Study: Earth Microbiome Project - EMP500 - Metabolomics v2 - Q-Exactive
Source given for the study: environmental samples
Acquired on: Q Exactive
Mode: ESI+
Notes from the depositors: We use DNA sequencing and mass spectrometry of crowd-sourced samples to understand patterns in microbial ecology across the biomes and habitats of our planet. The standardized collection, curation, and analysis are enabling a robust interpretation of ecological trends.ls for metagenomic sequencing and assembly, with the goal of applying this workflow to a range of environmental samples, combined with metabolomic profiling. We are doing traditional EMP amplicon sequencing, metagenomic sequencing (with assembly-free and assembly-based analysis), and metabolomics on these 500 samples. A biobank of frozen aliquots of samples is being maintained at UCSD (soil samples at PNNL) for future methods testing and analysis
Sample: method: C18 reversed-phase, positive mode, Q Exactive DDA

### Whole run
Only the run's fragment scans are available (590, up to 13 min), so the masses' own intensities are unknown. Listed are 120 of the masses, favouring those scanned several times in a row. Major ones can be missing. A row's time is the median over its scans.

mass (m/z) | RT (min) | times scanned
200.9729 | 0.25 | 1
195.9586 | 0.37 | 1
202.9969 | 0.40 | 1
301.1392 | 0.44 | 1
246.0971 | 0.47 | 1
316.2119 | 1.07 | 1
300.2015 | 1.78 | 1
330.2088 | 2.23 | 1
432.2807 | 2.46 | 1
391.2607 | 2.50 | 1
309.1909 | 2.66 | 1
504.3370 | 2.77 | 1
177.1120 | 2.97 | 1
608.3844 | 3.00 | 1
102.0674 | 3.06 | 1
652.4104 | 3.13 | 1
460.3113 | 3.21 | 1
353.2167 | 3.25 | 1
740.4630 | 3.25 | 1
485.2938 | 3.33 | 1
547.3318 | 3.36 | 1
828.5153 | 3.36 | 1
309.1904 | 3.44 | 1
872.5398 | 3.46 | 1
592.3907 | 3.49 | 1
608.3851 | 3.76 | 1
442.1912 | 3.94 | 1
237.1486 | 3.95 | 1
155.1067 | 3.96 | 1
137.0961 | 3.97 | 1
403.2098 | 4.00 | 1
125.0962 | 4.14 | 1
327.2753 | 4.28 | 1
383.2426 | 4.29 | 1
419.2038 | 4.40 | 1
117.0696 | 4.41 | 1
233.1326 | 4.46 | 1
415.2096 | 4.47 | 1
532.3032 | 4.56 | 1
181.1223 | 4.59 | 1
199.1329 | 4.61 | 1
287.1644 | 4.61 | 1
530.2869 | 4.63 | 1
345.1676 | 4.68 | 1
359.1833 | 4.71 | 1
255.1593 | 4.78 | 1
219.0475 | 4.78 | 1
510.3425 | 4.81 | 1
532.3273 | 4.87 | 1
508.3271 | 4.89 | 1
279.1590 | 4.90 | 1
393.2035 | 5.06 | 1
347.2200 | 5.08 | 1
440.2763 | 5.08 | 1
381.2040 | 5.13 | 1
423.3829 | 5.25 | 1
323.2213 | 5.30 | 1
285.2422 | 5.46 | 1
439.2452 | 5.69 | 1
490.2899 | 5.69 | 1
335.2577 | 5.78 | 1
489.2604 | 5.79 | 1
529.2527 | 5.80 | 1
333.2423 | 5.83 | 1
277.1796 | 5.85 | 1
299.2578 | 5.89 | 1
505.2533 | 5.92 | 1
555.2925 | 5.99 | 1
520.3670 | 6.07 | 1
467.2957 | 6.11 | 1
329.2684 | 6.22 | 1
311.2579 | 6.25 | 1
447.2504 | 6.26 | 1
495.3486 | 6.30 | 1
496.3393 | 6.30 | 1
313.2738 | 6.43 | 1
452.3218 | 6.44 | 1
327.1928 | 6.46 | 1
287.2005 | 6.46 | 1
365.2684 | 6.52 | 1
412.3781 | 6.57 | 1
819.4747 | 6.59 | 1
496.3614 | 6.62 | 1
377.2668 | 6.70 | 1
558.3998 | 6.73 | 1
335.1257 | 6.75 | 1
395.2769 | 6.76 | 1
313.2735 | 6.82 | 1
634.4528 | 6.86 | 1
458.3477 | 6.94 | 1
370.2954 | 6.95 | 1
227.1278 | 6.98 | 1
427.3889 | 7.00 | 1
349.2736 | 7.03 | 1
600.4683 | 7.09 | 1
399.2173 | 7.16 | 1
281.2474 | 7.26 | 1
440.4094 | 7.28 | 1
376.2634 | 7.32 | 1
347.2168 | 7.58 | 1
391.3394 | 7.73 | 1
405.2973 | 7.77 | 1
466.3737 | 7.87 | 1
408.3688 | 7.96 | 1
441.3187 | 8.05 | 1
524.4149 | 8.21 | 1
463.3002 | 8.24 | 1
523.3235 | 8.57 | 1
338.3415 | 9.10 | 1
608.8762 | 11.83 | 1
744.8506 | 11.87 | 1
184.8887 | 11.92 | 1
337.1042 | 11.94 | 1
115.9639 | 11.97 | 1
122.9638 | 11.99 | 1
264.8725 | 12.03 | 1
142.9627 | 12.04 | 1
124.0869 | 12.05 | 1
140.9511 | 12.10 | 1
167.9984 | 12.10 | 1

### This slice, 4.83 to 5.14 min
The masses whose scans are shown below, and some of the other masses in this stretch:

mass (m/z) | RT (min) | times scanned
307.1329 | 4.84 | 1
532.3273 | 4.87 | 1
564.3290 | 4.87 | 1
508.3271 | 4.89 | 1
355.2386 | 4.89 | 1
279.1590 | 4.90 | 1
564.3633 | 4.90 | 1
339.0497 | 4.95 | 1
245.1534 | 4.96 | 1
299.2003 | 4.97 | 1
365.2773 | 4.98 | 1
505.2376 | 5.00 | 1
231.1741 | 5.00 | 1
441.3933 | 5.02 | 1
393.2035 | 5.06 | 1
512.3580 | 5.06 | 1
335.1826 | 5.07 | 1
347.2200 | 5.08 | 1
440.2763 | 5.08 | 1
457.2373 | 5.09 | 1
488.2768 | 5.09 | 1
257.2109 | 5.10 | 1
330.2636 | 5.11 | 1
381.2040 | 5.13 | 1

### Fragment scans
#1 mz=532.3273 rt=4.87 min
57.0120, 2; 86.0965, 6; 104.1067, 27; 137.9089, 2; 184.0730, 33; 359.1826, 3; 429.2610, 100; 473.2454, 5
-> Small ions: 104.1067 C5H14NO+, 86.0965 C5H12N+. Often a marker: 104.1067 (choline); isomers are possible.

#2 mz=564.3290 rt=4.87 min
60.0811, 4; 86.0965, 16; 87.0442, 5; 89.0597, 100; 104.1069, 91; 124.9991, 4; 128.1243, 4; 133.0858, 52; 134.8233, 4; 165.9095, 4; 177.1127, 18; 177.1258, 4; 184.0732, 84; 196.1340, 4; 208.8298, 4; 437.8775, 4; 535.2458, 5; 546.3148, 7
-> Small ions: 133.0858 C6H13O3+, 104.1069 C5H14NO+, 89.0597 C4H9O2+, 86.0965 C5H12N+. Often a marker: 133.0858 (polyethylene glycol unit), 104.1069 (choline), 89.0597 (polyethylene glycol unit); isomers are possible.

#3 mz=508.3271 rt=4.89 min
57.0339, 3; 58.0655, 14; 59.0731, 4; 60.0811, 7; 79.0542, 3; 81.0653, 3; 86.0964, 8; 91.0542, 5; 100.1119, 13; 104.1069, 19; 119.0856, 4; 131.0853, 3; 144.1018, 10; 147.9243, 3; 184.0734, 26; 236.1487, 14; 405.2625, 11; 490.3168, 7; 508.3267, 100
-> Level 4: C28H46NO7+.
Fragment ions: 57.0339 = C3H5O+; 58.0655 = C3H8N+; 60.0811 = C3H10N+; 79.0542 = C6H7+; 86.0964 = C5H12N+; 91.0542 = C7H7+; 100.1119 = C6H14N+; 104.1069 = C5H14NO+; 119.0856 = C9H11+; 131.0853 = C10H11+; 144.1018 = C7H14NO2+; 236.1487 = C10H22NO5+; 405.2625 = C24H37O5+; 490.3168 = C28H44NO6+ loss of H2O; 508.3267 = C28H46NO7+ (precursor)

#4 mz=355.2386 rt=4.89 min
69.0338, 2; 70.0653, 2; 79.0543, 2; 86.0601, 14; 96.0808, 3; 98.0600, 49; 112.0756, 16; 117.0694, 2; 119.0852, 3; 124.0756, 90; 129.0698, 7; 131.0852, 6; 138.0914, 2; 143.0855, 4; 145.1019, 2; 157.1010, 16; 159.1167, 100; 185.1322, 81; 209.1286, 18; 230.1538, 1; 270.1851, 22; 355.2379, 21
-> Tentative composition C22H31N2O2+. Estimated probability 0.77.
Fragment ions: 86.0601 = C4H8NO+; 98.0600 = C5H8NO+; 112.0756 = C6H10NO+; 124.0756 = C7H10NO+; 129.0698 = C10H9+; 131.0852 = C10H11+; 143.0855 = C11H11+; 157.1010 = C12H13+; 159.1167 = C12H15+; 185.1322 = C14H17+; 209.1286 = C11H17N2O2+; 270.1851 = C18H24NO+ loss of C4H7NO; 355.2379 = C22H31N2O2+ (precursor)

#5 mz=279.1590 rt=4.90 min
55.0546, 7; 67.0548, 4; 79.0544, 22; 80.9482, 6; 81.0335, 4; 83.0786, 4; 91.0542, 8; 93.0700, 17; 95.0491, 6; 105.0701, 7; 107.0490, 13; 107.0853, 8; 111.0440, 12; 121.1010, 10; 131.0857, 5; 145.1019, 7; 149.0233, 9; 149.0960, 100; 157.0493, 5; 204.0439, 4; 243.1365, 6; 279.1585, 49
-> Ion formula C16H23O4+; adduct and structure open. Estimated probability 0.99.
Fragment ions: 55.0546 = C4H7+; 67.0548 = C5H7+; 79.0544 = C6H7+; 91.0542 = C7H7+; 93.0700 = C7H9+; 95.0491 = C6H7O+; 105.0701 = C8H9+; 107.0490 = C7H7O+; 107.0853 = C8H11+; 111.0440 = C6H7O2+; 121.1010 = C9H13+; 131.0857 = C10H11+; 145.1019 = C11H13+; 149.0233 = C8H5O3+; 149.0960 = C10H13O+; 157.0493 = C7H9O4+; 279.1585 = C16H23O4+ (precursor)
Structure candidates for C16H22O4 [M+H]+, most likely first: CCC=CC=CC1(C)OC(CC(C)C)=C(C(=O)O)C1=O 0.14; other 0.86

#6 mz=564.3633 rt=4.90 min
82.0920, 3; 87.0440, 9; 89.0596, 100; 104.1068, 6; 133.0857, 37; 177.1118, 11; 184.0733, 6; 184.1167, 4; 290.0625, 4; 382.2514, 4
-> Small ions: 133.0857 C6H13O3+, 104.1068 C5H14NO+, 89.0596 C4H9O2+, 87.0440 C4H7O2+. Often a marker: 133.0857 (polyethylene glycol unit), 89.0596 (polyethylene glycol unit); isomers are possible.

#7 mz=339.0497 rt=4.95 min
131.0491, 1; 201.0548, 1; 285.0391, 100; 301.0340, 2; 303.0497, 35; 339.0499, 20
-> Tentative composition C18H11O7+. Estimated probability 0.89.
Fragment ions: 285.0391 = C15H9O6+ loss of C3H2O; 339.0499 = C18H11O7+ (precursor)

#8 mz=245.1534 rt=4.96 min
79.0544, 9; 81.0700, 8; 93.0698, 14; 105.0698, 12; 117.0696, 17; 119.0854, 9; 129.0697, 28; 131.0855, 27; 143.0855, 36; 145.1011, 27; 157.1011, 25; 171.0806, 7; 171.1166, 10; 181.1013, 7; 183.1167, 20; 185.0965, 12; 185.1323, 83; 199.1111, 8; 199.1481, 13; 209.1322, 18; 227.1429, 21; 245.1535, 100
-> Ion formula C16H21O2+; adduct and structure open. Estimated probability 1.00.
Fragment ions: 79.0544 = C6H7+; 81.0700 = C6H9+; 93.0698 = C7H9+; 105.0698 = C8H9+; 117.0696 = C9H9+; 119.0854 = C9H11+; 129.0697 = C10H9+; 131.0855 = C10H11+; 143.0855 = C11H11+; 145.1011 = C11H13+; 157.1011 = C12H13+ loss of C4H8O2; 171.0806 = C12H11O+ loss of C4H10O; 171.1166 = C13H15+ loss of C3H6O2; 181.1013 = C14H13+; 183.1167 = C14H15+ loss of C2H6O2; 185.0965 = C13H13O+ loss of C3H8O; 185.1323 = C14H17+ loss of C2H4O2; 199.1111 = C14H15O+ loss of C2H6O; 199.1481 = C15H19+ loss of CH2O2; 209.1322 = C16H17+ loss of 2 H2O; 227.1429 = C16H19O+ loss of H2O; 245.1535 = C16H21O2+ (precursor)

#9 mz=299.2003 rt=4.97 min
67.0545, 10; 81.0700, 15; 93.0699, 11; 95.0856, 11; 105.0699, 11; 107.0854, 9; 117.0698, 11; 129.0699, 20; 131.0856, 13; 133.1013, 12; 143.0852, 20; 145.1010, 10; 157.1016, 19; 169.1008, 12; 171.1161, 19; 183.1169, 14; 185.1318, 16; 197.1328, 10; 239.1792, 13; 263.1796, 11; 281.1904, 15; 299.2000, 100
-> Ion formula C20H27O2+; adduct and structure open. Estimated probability 1.00.
Fragment ions: 67.0545 = C5H7+; 81.0700 = C6H9+; 93.0699 = C7H9+; 95.0856 = C7H11+; 105.0699 = C8H9+; 107.0854 = C8H11+; 117.0698 = C9H9+; 129.0699 = C10H9+; 131.0856 = C10H11+; 133.1013 = C10H13+; 143.0852 = C11H11+; 145.1010 = C11H13+; 157.1016 = C12H13+; 169.1008 = C13H13+; 171.1161 = C13H15+; 183.1169 = C14H15+; 185.1318 = C14H17+; 197.1328 = C15H17+; 239.1792 = C18H23+ loss of C2H4O2; 263.1796 = C20H23+ loss of 2 H2O; 281.1904 = C20H25O+ loss of H2O; 299.2000 = C20H27O2+ (precursor)

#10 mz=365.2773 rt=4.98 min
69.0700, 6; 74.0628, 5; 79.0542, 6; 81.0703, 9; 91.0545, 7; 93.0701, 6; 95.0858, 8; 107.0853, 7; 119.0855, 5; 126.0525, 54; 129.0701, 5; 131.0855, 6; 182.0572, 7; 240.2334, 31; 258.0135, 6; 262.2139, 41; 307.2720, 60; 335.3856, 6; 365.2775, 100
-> Lauramidopropyl betaine, CCCCCCCCCCCC(=O)NCCC[N+](C)(C)CC(=O)[O-] or a close isomer (C19H38N2O3, [M+Na]+). Estimated probability 0.90. Likely class: Carboxylic acids and derivatives.
Fragment ions: 69.0700 = C5H9+; 79.0542 = C6H7+; 81.0703 = C6H9+; 91.0545 = C7H7+; 93.0701 = C7H9+; 95.0858 = C7H11+; 107.0853 = C8H11+; 119.0855 = C9H11+; 126.0525 = C4H9NNaO2+; 129.0701 = C10H9+; 131.0855 = C10H11+; 262.2139 = C15H29NNaO+; 307.2720 = C17H36N2NaO+ loss of C2H2O2; 365.2775 = C19H38N2NaO3+ (precursor)

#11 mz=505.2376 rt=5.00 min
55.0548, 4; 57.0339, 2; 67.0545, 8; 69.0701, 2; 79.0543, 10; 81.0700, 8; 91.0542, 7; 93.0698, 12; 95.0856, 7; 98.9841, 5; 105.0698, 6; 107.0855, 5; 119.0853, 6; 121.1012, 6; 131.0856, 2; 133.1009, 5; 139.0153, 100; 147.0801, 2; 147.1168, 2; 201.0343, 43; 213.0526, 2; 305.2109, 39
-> Small ions: 121.1012 C9H13+, 119.0853 C9H11+, 105.0698 C8H9+, 95.0856 C7H11+, 93.0698 C7H9+, 91.0542 C7H7+, 81.0700 C6H9+, 79.0543 C6H7+, 67.0545 C5H7+.

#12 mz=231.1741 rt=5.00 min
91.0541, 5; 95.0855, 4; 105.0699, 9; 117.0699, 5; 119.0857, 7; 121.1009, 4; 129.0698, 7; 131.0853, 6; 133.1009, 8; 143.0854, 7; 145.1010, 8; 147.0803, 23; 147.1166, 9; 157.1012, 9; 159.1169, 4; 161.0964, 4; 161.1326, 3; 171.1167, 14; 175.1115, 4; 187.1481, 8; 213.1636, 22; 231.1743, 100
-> Ion formula C16H23O+; adduct and structure open. Estimated probability 1.00.
Fragment ions: 91.0541 = C7H7+; 95.0855 = C7H11+; 105.0699 = C8H9+; 117.0699 = C9H9+; 119.0857 = C9H11+; 121.1009 = C9H13+; 129.0698 = C10H9+; 131.0853 = C10H11+; 133.1009 = C10H13+ loss of C6H10O; 143.0854 = C11H11+ loss of C5H12O; 145.1010 = C11H13+ loss of C5H10O; 147.0803 = C10H11O+ loss of C6H12; 147.1166 = C11H15+ loss of C5H8O; 157.1012 = C12H13+ loss of C4H10O; 159.1169 = C12H15+ loss of C4H8O; 161.0964 = C11H13O+ loss of C5H10; 161.1326 = C12H17+ loss of C4H6O; 171.1167 = C13H15+ loss of C3H8O; 175.1115 = C12H15O+ loss of C4H8; 187.1481 = C14H19+ loss of C2H4O; 213.1636 = C16H21+ loss of H2O; 231.1743 = C16H23O+ (precursor)

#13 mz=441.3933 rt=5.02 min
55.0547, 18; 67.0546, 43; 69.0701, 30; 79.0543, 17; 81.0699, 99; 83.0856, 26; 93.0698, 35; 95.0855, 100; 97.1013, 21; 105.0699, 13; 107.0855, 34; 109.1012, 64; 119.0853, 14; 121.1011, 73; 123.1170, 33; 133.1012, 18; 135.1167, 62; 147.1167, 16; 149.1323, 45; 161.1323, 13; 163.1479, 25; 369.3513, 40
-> Ion C27H53O4+, likely [M+H]+ of C27H52O4; structure open. Estimated probability 0.95.
Fragment ions: 55.0547 = C4H7+; 67.0546 = C5H7+; 69.0701 = C5H9+; 79.0543 = C6H7+; 81.0699 = C6H9+; 83.0856 = C6H11+; 93.0698 = C7H9+; 95.0855 = C7H11+; 97.1013 = C7H13+; 105.0699 = C8H9+; 107.0855 = C8H11+; 109.1012 = C8H13+; 119.0853 = C9H11+; 121.1011 = C9H13+; 123.1170 = C9H15+; 133.1012 = C10H13+; 135.1167 = C10H15+; 147.1167 = C11H15+; 149.1323 = C11H17+; 161.1323 = C12H17+; 163.1479 = C12H19+; 369.3513 = C27H45+

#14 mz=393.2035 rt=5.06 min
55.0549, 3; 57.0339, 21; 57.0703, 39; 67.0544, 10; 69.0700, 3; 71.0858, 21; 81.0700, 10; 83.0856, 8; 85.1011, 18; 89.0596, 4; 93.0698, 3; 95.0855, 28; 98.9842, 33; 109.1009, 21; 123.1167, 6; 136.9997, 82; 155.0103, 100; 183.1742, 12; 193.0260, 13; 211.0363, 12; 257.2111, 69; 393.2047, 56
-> Formula candidates: C18H34O7P+, score 0.37. Small ions: 123.1167 C9H15+, 109.1009 C8H13+, 95.0855 C7H11+, 85.1011 C6H13+, 83.0856 C6H11+, 81.0700 C6H9+, 71.0858 C5H11+, 67.0544 C5H7+, 57.0703 C4H9+, 57.0339 C3H5O+.

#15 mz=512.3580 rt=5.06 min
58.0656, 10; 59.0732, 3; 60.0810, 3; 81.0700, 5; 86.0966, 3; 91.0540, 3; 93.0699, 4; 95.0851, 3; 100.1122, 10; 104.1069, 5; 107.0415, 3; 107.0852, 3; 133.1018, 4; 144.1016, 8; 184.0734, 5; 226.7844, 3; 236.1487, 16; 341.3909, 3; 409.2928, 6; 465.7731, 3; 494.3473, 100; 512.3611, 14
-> Ion C28H50NO7+, likely [M+H]+ of C28H49NO7; structure open. Estimated probability 0.93.
Fragment ions: 58.0656 = C3H8N+; 81.0700 = C6H9+; 93.0699 = C7H9+; 100.1122 = C6H14N+; 104.1069 = C5H14NO+; 144.1016 = C7H14NO2+; 236.1487 = C10H22NO5+; 494.3473 = C28H48NO6+ loss of H2O; 512.3611 = C28H50NO7+ (precursor)

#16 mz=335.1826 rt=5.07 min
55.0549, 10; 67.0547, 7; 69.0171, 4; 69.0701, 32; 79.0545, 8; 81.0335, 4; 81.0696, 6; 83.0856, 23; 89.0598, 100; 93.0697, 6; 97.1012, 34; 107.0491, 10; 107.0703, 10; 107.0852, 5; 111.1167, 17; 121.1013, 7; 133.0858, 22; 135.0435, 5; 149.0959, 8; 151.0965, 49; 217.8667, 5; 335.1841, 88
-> Tentative composition C17H28NaO5+. Another ion of the same compound would help confirm this. Estimated probability 0.88.
Fragment ions: 55.0549 = C4H7+; 67.0547 = C5H7+; 69.0701 = C5H9+; 79.0545 = C6H7+; 81.0696 = C6H9+; 83.0856 = C6H11+; 93.0697 = C7H9+; 97.1012 = C7H13+; 107.0491 = C7H7O+; 107.0703 = C4H11O3+; 107.0852 = C8H11+; 111.1167 = C8H15+; 121.1013 = C9H13+; 135.0435 = C8H7O2+; 149.0959 = C10H13O+; 151.0965 = C6H15O4+; 335.1841 = C17H28NaO5+ (precursor)

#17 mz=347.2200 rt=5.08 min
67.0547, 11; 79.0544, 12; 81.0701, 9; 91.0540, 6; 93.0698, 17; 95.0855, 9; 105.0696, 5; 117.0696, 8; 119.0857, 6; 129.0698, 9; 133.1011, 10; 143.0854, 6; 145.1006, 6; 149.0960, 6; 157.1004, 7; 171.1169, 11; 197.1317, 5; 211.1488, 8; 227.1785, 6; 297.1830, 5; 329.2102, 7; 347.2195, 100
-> Tentative composition C21H31O4+. This scan alone may not settle the call. Estimated probability 0.61.
Fragment ions: 67.0547 = C5H7+; 79.0544 = C6H7+; 81.0701 = C6H9+; 91.0540 = C7H7+; 93.0698 = C7H9+; 95.0855 = C7H11+; 105.0696 = C8H9+; 117.0696 = C9H9+; 119.0857 = C9H11+; 129.0698 = C10H9+; 133.1011 = C10H13+; 143.0854 = C11H11+; 145.1006 = C11H13+; 149.0960 = C10H13O+; 157.1004 = C12H13+; 171.1169 = C13H15+; 197.1317 = C15H17+; 211.1488 = C16H19+; 227.1785 = C17H23+; 329.2102 = C21H29O3+ loss of H2O; 347.2195 = C21H31O4+ (precursor)

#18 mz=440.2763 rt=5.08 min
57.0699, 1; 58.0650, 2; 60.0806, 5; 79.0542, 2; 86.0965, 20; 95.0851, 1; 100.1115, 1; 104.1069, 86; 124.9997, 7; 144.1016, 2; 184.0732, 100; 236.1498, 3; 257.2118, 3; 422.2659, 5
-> Level 3: LPC 12:0 | C20H42NO7P | [M+H]+.
Fragment ions: 60.0806 = C3H10N+; 86.0965 = C5H12N+; 104.1069 = C5H14NO+; 124.9997 = C2H6O4P+; 184.0732 = C5H15NO4P+; 422.2659 = C20H41NO6P+ loss of H2O

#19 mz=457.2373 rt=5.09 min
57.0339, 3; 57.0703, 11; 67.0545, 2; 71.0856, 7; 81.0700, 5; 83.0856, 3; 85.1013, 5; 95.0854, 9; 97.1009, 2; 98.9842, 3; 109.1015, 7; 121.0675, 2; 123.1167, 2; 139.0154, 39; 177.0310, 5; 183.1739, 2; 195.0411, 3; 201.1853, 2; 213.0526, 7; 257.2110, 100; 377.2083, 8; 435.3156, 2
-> Small ions: 109.1015 C8H13+, 95.0854 C7H11+, 85.1013 C6H13+, 71.0856 C5H11+, 57.0703 C4H9+.

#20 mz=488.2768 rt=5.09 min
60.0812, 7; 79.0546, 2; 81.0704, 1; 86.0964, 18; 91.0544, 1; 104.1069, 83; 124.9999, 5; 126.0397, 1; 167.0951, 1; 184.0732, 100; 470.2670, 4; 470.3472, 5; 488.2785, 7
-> lysophosphatidylcholine; LPC 16:4; C24H42NO7P; [M+H]+.
Fragment ions: 60.0812 = C3H10N+; 86.0964 = C5H12N+; 104.1069 = C5H14NO+; 124.9999 = C2H6O4P+; 184.0732 = C5H15NO4P+; 488.2785 = C24H43NO7P+ (precursor)

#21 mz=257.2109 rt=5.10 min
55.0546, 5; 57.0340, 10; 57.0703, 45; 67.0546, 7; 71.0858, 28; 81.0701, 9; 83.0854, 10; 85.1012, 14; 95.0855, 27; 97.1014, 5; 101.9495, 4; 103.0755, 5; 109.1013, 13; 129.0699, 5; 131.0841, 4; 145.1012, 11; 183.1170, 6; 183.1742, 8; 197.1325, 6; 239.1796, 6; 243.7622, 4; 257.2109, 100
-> Ion formula C15H29O3+; adduct and structure open. Estimated probability 1.00. Likely class: Glycerolipids.
Fragment ions: 55.0546 = C4H7+; 57.0340 = C3H5O+; 57.0703 = C4H9+; 67.0546 = C5H7+; 71.0858 = C5H11+; 81.0701 = C6H9+; 83.0854 = C6H11+; 85.1012 = C6H13+; 95.0855 = C7H11+; 97.1014 = C7H13+; 103.0755 = C5H11O2+; 109.1013 = C8H13+; 183.1742 = C12H23O+ loss of C3H6O2; 257.2109 = C15H29O3+ (precursor)

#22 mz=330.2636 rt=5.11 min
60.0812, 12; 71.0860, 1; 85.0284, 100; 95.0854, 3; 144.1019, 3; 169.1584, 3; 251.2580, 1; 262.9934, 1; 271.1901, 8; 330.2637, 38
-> Fragments are those of a acylcarnitine. Mass fits CAR 11:0, C18H35NO4, as [M+H]+.
Fragment ions: 60.0812 = C3H10N+; 85.0284 = C4H5O2+; 271.1901 = C15H27O4+ loss of C3H9N; 330.2637 = C18H36NO4+ (precursor)

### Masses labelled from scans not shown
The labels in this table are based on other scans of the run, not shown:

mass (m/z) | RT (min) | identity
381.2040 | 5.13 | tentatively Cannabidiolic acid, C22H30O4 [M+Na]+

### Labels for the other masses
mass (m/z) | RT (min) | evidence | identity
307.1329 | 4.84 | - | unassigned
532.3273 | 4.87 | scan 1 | unassigned
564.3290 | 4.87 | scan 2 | unassigned
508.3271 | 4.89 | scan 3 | C28H46NO7+
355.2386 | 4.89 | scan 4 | tentatively C22H31N2O2+
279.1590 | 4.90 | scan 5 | C16H23O4+
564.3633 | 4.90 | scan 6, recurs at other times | unassigned (perhaps background, or a peak's tail)
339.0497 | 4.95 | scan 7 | tentatively C18H11O7+
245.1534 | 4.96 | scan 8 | C16H21O2+
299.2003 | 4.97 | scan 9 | C20H27O2+
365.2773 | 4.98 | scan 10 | Lauramidopropyl betaine or an isomer, C19H38N2O3 [M+Na]+, usually a lab contaminant
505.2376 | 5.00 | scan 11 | unassigned
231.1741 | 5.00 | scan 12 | C16H23O+
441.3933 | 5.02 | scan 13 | probably C27H52O4 [M+H]+
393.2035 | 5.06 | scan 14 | unassigned
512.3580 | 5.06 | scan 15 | probably C28H49NO7 [M+H]+
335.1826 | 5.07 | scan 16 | tentatively C17H28NaO5+
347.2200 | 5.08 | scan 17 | tentatively C21H31O4+
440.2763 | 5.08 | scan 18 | LPC 12:0, C20H42NO7P [M+H]+
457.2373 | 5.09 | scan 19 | unassigned
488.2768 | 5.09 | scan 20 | LPC 16:4, C24H42NO7P [M+H]+
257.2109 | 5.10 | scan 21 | C15H29O3+
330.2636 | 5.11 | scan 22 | CAR 11:0, C18H35NO4 [M+H]+